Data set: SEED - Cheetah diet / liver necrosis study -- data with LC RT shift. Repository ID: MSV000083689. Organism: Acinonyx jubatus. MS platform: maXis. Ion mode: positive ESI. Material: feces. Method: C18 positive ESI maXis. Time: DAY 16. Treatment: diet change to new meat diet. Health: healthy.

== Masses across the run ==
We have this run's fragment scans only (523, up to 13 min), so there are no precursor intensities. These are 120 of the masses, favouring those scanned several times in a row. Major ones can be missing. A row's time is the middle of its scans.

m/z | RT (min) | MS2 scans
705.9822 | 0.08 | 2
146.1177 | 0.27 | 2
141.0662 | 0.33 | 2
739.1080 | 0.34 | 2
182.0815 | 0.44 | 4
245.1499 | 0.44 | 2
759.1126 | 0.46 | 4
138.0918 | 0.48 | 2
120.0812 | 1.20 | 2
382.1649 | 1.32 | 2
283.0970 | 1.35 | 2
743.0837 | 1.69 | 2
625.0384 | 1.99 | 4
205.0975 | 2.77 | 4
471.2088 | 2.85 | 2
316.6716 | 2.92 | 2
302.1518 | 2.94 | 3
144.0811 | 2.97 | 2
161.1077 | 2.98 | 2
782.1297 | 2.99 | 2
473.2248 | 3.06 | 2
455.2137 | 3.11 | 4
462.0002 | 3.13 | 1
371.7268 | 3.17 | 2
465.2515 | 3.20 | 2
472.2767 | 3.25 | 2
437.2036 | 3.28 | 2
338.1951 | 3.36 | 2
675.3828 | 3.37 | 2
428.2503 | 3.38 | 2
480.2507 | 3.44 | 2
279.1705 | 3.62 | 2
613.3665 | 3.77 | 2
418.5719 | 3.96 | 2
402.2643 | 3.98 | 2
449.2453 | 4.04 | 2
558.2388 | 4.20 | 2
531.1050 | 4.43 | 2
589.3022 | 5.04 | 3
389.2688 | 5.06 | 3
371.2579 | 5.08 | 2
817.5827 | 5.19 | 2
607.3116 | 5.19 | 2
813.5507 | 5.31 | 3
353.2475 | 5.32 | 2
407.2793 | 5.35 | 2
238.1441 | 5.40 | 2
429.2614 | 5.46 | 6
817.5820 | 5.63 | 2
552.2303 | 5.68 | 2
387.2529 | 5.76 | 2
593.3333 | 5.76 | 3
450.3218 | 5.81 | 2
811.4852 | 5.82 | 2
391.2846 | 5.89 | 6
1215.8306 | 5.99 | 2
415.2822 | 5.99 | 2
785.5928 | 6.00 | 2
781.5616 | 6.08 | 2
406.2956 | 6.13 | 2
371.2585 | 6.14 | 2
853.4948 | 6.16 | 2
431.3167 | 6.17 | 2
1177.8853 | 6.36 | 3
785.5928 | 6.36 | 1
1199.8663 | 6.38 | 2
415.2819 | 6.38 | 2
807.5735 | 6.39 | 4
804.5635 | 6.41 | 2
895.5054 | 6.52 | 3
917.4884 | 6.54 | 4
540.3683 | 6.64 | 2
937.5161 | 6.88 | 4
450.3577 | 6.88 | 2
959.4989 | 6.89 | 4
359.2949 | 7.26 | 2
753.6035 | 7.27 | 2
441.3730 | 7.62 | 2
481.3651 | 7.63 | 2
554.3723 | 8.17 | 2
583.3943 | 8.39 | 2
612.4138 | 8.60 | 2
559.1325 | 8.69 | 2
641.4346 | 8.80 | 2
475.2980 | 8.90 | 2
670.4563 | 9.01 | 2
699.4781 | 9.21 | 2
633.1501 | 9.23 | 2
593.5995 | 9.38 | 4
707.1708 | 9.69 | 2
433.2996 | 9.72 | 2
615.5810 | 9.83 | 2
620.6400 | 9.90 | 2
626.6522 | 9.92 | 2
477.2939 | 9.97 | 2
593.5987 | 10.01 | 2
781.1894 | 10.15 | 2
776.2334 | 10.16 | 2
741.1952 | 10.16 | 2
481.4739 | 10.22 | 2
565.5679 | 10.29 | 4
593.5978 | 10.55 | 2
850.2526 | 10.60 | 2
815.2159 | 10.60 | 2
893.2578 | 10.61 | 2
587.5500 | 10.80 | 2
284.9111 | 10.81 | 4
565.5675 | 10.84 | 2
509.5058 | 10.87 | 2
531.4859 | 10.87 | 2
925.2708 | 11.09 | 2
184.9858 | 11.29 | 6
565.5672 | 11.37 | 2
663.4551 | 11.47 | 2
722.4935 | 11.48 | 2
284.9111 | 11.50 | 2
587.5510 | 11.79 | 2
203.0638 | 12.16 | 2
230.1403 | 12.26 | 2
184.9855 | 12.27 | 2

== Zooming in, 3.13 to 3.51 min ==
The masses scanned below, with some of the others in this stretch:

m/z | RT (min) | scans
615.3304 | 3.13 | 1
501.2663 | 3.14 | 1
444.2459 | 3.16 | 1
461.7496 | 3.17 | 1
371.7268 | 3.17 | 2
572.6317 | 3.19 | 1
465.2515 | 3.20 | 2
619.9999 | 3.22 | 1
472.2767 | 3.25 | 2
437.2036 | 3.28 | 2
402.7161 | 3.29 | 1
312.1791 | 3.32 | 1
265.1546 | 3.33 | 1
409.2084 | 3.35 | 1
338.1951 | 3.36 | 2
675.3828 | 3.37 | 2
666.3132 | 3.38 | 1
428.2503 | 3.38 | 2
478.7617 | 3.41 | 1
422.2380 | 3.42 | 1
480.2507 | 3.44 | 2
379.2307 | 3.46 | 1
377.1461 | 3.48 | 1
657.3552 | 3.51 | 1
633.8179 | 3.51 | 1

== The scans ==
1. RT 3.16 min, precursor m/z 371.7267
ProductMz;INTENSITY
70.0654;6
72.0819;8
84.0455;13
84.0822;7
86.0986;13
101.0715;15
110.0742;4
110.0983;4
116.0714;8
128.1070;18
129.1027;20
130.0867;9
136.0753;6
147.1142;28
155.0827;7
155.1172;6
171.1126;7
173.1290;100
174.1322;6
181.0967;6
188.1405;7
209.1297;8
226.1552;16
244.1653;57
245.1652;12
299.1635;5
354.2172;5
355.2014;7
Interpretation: Fragments with one fitting formula: 130.0867 C6H12NO2+, 129.1027 C6H13N2O+, 128.1070 C7H14NO+, 116.0714 C5H10NO2+, 101.0715 C4H9N2O+, 70.0654 C4H8N+.

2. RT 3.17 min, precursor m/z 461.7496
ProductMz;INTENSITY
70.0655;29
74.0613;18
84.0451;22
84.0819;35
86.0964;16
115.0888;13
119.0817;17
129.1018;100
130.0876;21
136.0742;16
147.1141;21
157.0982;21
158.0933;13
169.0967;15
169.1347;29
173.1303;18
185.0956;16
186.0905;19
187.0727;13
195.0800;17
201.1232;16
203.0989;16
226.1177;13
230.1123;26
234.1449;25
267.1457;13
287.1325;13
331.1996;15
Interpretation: Fragments with one fitting formula: 158.0933 C6H12N3O2+, 157.0982 C7H13N2O2+, 119.0817 C4H11N2O2+, 86.0964 C5H12N+, 84.0451 C4H6NO+, 70.0655 C4H8N+. Often a marker: 86.0964 (leucine or isoleucine immonium), 84.0451 (glutamate or glutamine fragment), 70.0655 (proline immonium); isomers are possible.

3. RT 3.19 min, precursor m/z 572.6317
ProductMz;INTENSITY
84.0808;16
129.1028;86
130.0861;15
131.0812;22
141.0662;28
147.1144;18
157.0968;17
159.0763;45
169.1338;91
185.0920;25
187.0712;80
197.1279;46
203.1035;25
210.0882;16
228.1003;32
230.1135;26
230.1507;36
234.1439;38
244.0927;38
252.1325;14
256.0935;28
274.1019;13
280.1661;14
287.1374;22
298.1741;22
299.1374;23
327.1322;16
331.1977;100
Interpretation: Fragments with one fitting formula: 169.1338 C9H17N2O+, 141.0662 C6H9N2O2+, 129.1028 C6H13N2O+, 84.0808 C5H10N+. Often a marker: 84.0808 (lysine or pipecolate immonium); isomers are possible.

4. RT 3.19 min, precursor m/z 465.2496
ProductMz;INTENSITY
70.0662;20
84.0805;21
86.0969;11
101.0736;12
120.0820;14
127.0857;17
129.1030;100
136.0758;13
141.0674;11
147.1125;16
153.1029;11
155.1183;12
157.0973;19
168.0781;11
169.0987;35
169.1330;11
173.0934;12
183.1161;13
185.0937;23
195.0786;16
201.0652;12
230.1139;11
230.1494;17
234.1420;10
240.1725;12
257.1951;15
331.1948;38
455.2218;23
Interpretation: Fragments with one fitting formula: 157.0973 C7H13N2O2+, 155.1183 C8H15N2O+, 153.1029 C8H13N2O+, 136.0758 C8H10NO+, 129.1030 C6H13N2O+, 86.0969 C5H12N+, 84.0805 C5H10N+. Often a marker: 84.0805 (lysine or pipecolate immonium); isomers are possible.

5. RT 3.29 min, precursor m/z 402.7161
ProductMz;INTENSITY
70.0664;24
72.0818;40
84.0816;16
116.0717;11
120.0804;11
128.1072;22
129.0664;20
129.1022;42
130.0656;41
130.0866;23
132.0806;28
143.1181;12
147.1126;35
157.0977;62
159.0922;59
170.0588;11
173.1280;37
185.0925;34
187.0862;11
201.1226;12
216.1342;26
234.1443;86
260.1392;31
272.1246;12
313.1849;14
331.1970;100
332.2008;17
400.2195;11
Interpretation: Fragments with one fitting formula: 159.0922 C10H11N2+, 157.0977 C7H13N2O2+, 143.1181 C7H15N2O+, 132.0806 C9H10N+, 130.0866 C6H12NO2+, 130.0656 C9H8N+, 129.1022 C6H13N2O+, 129.0664 C5H9N2O2+, 128.1072 C7H14NO+, 84.0816 C5H10N+. Often a marker: 159.0922 (tryptophan immonium), 130.0656 (indole methylene), 84.0816 (lysine or pipecolate immonium); isomers are possible.

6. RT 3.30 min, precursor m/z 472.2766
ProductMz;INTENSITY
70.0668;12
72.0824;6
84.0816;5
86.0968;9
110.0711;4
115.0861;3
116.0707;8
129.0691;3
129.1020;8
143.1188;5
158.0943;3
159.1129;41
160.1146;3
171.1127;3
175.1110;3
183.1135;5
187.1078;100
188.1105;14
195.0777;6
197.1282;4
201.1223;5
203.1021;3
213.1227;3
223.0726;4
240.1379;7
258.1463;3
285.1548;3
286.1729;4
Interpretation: Tentative composition C21H38N5O7+.
Peaks: 84.0816 = C5H10N+; 86.0968 = C5H12N+; 116.0707 = C5H10NO2+; 129.1020 = C6H13N2O+; 143.1188 = C7H15N2O+; 159.1129 = C7H15N2O2+; 183.1135 = C9H15N2O2+; 187.1078 = C8H15N2O3+; 195.0777 = C9H11N2O3+; 197.1282 = C10H17N2O2+; 223.0726 = C10H11N2O4+

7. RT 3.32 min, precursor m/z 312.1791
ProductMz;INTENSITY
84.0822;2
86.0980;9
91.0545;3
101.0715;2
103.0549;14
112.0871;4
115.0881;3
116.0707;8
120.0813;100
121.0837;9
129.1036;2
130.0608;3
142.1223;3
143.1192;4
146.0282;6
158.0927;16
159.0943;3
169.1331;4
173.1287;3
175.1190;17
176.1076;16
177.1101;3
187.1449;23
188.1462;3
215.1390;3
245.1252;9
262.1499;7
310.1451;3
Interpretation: Fragments with one fitting formula: 120.0813 C8H10N+, 116.0707 C5H10NO2+, 103.0549 C8H7+. Often a marker: 120.0813 (phenylalanine immonium); isomers are possible.

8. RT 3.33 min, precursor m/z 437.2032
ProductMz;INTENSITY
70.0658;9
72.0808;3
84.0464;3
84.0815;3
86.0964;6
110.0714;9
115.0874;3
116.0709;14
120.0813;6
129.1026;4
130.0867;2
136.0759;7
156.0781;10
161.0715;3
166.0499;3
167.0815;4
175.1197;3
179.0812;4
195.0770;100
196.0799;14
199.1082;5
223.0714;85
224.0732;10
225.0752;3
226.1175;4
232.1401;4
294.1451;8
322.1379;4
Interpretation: Tentative composition C20H29N4O7+.
Peaks: 70.0658 = C4H8N+; 86.0964 = C5H12N+; 110.0714 = C5H8N3+; 116.0709 = C5H10NO2+; 120.0813 = C8H10N+; 129.1026 = C6H13N2O+; 136.0759 = C8H10NO+; 156.0781 = C6H10N3O2+; 195.0770 = C9H11N2O3+; 199.1082 = C9H15N2O3+; 223.0714 = C10H11N2O4+; 294.1451 = C14H20N3O4+

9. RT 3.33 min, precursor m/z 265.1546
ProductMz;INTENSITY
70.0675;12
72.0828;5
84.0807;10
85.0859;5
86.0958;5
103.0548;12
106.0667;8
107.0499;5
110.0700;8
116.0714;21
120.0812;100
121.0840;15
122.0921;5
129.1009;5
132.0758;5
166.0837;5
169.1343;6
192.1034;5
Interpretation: Tentatively 2-(5-aminopentanoylamino)-3-phenylpropanoic acid, NCCCCC(=O)NC(Cc1ccccc1)C(=O)O (C14H20N2O3, [M+H]+). Class: Carboxylic acids and derivatives. A better scan would help confirm this.
Possible structures for C14H20N2O3 [M+H]+ (probability): 2-(5-aminopentanoylamino)-3-phenylpropanoic acid, NCCCCC(=O)NC(Cc1ccccc1)C(=O)O 69%; something else 31%
Peaks: 84.0807 = C5H10N+; 86.0958 = C5H12N+; 103.0548 = C8H7+; 107.0499 = C7H7O+; 116.0714 = C5H10NO2+; 120.0812 = C8H10N+; 169.1343 = C9H17N2O+; 192.1034 = C11H14NO2+

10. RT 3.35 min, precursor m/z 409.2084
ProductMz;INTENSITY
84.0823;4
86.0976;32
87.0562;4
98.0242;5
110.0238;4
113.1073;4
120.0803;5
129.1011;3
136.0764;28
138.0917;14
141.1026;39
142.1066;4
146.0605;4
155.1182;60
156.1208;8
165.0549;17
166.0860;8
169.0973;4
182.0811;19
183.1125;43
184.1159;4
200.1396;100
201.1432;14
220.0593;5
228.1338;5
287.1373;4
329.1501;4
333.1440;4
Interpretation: [M+H]+ of C19H28N4O6; a weak lead is Asn-Leu-Tyr, CC(C)CC(NC(=O)C(N)CC(N)=O)C(=O)NC(Cc1ccc(O)cc1)C(=O)O or something close to it. Class: Polypeptides.
Possible structures for C19H28N4O6 [M+H]+ (probability): Asn-Leu-Tyr, CC(C)CC(NC(=O)C(N)CC(N)=O)C(=O)NC(Cc1ccc(O)cc1)C(=O)O 42%; Asn-Ile-Tyr, CCC(C)C(NC(=O)C(N)CC(N)=O)C(=O)NC(Cc1ccc(O)cc1)C(=O)O 10%; something else 48%
Peaks: 86.0976 = C5H12N+; 98.0242 = C4H4NO2+; 113.1073 = C6H13N2+; 120.0803 = C8H10N+; 136.0764 = C8H10NO+; 138.0917 = C8H12NO+; 141.1026 = C7H13N2O+; 155.1182 = C8H15N2O+; 165.0549 = C9H9O3+; 166.0860 = C9H12NO2+; 169.0973 = C8H13N2O2+; 182.0811 = C9H12NO3+; 183.1125 = C9H15N2O2+; 200.1396 = C9H18N3O2+; 329.1501 = C18H21N2O4+

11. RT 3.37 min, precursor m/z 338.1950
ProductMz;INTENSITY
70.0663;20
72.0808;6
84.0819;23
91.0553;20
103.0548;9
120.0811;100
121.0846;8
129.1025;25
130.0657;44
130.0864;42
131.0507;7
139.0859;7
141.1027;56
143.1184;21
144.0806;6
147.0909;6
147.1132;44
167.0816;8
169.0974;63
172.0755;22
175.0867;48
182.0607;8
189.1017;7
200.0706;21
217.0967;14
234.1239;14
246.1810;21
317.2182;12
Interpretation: Fragments with one fitting formula: 147.1132 C6H15N2O2+, 144.0806 C10H10N+, 143.1184 C7H15N2O+, 141.1027 C7H13N2O+, 130.0864 C6H12NO2+, 130.0657 C9H8N+, 129.1025 C6H13N2O+, 120.0811 C8H10N+, 103.0548 C8H7+, 72.0808 C4H10N+. Often a marker: 130.0657 (indole methylene), 120.0811 (phenylalanine immonium); isomers are possible.

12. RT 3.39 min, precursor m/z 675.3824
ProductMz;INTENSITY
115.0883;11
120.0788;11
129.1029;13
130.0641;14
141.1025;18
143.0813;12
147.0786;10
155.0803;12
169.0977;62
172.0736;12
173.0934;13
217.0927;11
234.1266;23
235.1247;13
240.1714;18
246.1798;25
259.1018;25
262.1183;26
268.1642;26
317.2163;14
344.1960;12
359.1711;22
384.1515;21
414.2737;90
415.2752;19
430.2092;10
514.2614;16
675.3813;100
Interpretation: Ion C32H51N8O8+, likely [M+H]+ of C32H50N8O8; structure open. Class: Carboxylic acids and derivatives.
Possible structures for C32H50N8O8 [M+H]+ (probability): CC(NC(=O)C1CCCN1C(=O)C(Cc1ccccc1)NC(=O)C(N)CC(N)=O)C(=O)NC(C(=O)NC(CCCCN)C(=O)O)C(C)C (in silico) 22%; something else 78%
Peaks: 129.1029 = C6H13N2O+; 141.1025 = C7H13N2O+; 143.0813 = C6H11N2O2+; 147.0786 = C8H9N3+•; 155.0803 = C5H9N5O+•; 169.0977 = C8H13N2O2+; 173.0934 = C7H13N2O3+; 234.1266 = C14H18O3+•; 240.1714 = C12H22N3O2+; 262.1183 = C11H14N6O2+•; 430.2092 = C21H28N5O5+; 675.3813 = C32H51N8O8+ (precursor)

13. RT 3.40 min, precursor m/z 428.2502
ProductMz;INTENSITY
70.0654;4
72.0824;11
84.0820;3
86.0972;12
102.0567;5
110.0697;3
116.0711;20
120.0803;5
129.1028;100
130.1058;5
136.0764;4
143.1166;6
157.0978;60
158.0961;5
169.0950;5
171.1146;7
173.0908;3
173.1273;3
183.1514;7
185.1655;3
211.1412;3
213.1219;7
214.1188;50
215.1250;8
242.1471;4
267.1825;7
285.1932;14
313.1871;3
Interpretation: [M+H]+ of C19H33N5O6; a weak lead is CC(C)C(NC(=O)CN)C(=O)NCC(=O)NC(C(=O)N1CCCC1C(=O)O)C(C)C or something close to it. Class: Polypeptides.
Peaks: 70.0654 = C4H8N+; 86.0972 = C5H12N+; 116.0711 = C5H10NO2+; 120.0803 = C8H10N+; 129.1028 = C6H13N2O+; 136.0764 = C8H10NO+; 157.0978 = C7H13N2O2+; 158.0961 = C11H12N+; 214.1188 = C9H16N3O3+; 242.1471 = C6H20N5O5+; 267.1825 = C13H23N4O2+; 285.1932 = C13H25N4O3+

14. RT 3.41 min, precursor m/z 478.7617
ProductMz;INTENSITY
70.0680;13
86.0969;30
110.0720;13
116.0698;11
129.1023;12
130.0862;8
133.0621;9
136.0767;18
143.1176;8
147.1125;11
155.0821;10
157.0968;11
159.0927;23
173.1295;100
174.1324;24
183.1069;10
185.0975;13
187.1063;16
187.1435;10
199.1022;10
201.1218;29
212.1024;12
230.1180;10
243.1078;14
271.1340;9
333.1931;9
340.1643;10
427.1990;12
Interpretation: Fragments with one fitting formula: 173.1295 C8H17N2O2+, 159.0927 C10H11N2+, 155.0821 C7H11N2O2+, 136.0767 C8H10NO+, 129.1023 C6H13N2O+, 110.0720 C5H8N3+, 86.0969 C5H12N+. Often a marker: 159.0927 (tryptophan immonium), 136.0767 (tyrosine immonium), 86.0969 (leucine or isoleucine immonium); isomers are possible.

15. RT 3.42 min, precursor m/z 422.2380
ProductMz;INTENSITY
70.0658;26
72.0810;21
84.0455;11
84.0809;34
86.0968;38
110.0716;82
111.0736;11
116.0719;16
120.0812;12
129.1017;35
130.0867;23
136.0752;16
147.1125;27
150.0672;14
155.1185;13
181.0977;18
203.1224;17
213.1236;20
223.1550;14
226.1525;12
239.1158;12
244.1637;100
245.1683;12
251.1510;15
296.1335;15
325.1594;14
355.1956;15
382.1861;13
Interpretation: Fragments with one fitting formula: 155.1185 C8H15N2O+, 130.0867 C6H12NO2+, 120.0812 C8H10N+, 110.0716 C5H8N3+, 86.0968 C5H12N+, 84.0809 C5H10N+, 72.0810 C4H10N+, 70.0658 C4H8N+. Often a marker: 110.0716 (histidine immonium), 86.0968 (leucine or isoleucine immonium), 84.0809 (lysine or pipecolate immonium); isomers are possible.

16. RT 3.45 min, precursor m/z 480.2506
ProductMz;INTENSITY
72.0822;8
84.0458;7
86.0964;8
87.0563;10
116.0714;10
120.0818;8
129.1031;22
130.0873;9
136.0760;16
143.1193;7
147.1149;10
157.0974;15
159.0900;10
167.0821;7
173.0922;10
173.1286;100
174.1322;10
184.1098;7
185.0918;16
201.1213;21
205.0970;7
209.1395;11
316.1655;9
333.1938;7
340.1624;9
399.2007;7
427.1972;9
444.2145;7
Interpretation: Fragments with one fitting formula: 173.1286 C8H17N2O2+, 173.0922 C7H13N2O3+, 167.0821 C8H11N2O2+, 157.0974 C7H13N2O2+, 136.0760 C8H10NO+, 129.1031 C6H13N2O+, 116.0714 C5H10NO2+, 86.0964 C5H12N+. Often a marker: 136.0760 (tyrosine immonium); isomers are possible.

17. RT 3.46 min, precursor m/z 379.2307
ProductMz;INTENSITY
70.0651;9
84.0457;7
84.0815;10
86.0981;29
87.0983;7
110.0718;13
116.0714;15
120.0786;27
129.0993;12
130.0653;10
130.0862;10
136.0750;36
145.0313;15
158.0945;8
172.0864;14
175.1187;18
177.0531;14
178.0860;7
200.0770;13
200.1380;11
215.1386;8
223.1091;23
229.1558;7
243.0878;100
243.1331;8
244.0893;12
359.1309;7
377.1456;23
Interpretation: Fragments with one fitting formula: 130.0862 C6H12NO2+, 130.0653 C9H8N+, 116.0714 C5H10NO2+, 110.0718 C5H8N3+, 84.0815 C5H10N+, 70.0651 C4H8N+.

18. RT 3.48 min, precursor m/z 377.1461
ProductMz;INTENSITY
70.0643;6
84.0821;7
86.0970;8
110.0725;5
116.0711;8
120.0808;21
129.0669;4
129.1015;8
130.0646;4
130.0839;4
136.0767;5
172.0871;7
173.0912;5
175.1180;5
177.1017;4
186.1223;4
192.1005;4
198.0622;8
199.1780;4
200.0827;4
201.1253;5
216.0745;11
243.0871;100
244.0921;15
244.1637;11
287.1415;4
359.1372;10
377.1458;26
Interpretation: [M+H]+ of C17H20N4O6, probably Riboflavin, Cc1cc2nc3c(=O)[nH]c(=O)nc-3n(CC(O)C(O)C(O)CO)c2cc1C. Class: Pteridines and derivatives.
Possible structures for C17H20N4O6 [M+H]+ (probability): Riboflavin, Cc1cc2nc3c(=O)[nH]c(=O)nc-3n(CC(O)C(O)C(O)CO)c2cc1C 87%; something else 13%
Peaks: 86.0970 = C5H12N+; 110.0725 = C5H8N3+; 116.0711 = C5H10NO2+; 120.0808 = C8H10N+; 129.0669 = C5H9N2O2+; 136.0767 = C8H10NO+; 172.0871 = C10H10N3+; 200.0827 = C11H10N3O+; 216.0745 = C8H12N2O5+•; 243.0871 = C11H15O6+; 359.1372 = C17H19N4O5+; 377.1458 = C17H21N4O6+ (precursor)

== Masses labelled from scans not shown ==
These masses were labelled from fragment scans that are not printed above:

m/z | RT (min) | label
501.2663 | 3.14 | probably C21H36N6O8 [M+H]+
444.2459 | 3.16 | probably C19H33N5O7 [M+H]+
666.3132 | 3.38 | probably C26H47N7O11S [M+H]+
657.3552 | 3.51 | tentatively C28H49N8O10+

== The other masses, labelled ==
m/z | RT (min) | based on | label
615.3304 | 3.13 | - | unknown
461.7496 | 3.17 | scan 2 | unknown
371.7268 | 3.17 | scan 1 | unknown
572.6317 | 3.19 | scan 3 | unknown
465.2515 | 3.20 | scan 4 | unknown
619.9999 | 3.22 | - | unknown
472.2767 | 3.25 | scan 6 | tentatively C21H38N5O7+
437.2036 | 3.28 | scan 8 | tentatively C20H29N4O7+
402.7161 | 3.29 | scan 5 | unknown
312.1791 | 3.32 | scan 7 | unknown
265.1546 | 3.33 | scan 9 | tentatively 2-(5-aminopentanoylamino)-3-phenylpropanoic acid, C14H20N2O3 [M+H]+
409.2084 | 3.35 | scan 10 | tentatively Asn-Leu-Tyr or an isomer, C19H28N4O6 [M+H]+
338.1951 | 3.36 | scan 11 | unknown
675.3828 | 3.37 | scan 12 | probably C32H50N8O8 [M+H]+
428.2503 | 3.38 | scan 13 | tentatively CC(C)C(NC(=O)CN)C(=O)NCC(=O)NC(C(=O)N1CCCC1C(=O)O)C(C)C or an isomer, C19H33N5O6 [M+H]+
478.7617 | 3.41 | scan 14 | unknown
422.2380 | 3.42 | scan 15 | unknown
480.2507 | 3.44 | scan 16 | unknown
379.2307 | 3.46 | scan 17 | unknown
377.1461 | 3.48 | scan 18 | likely Riboflavin, C17H20N4O6 [M+H]+
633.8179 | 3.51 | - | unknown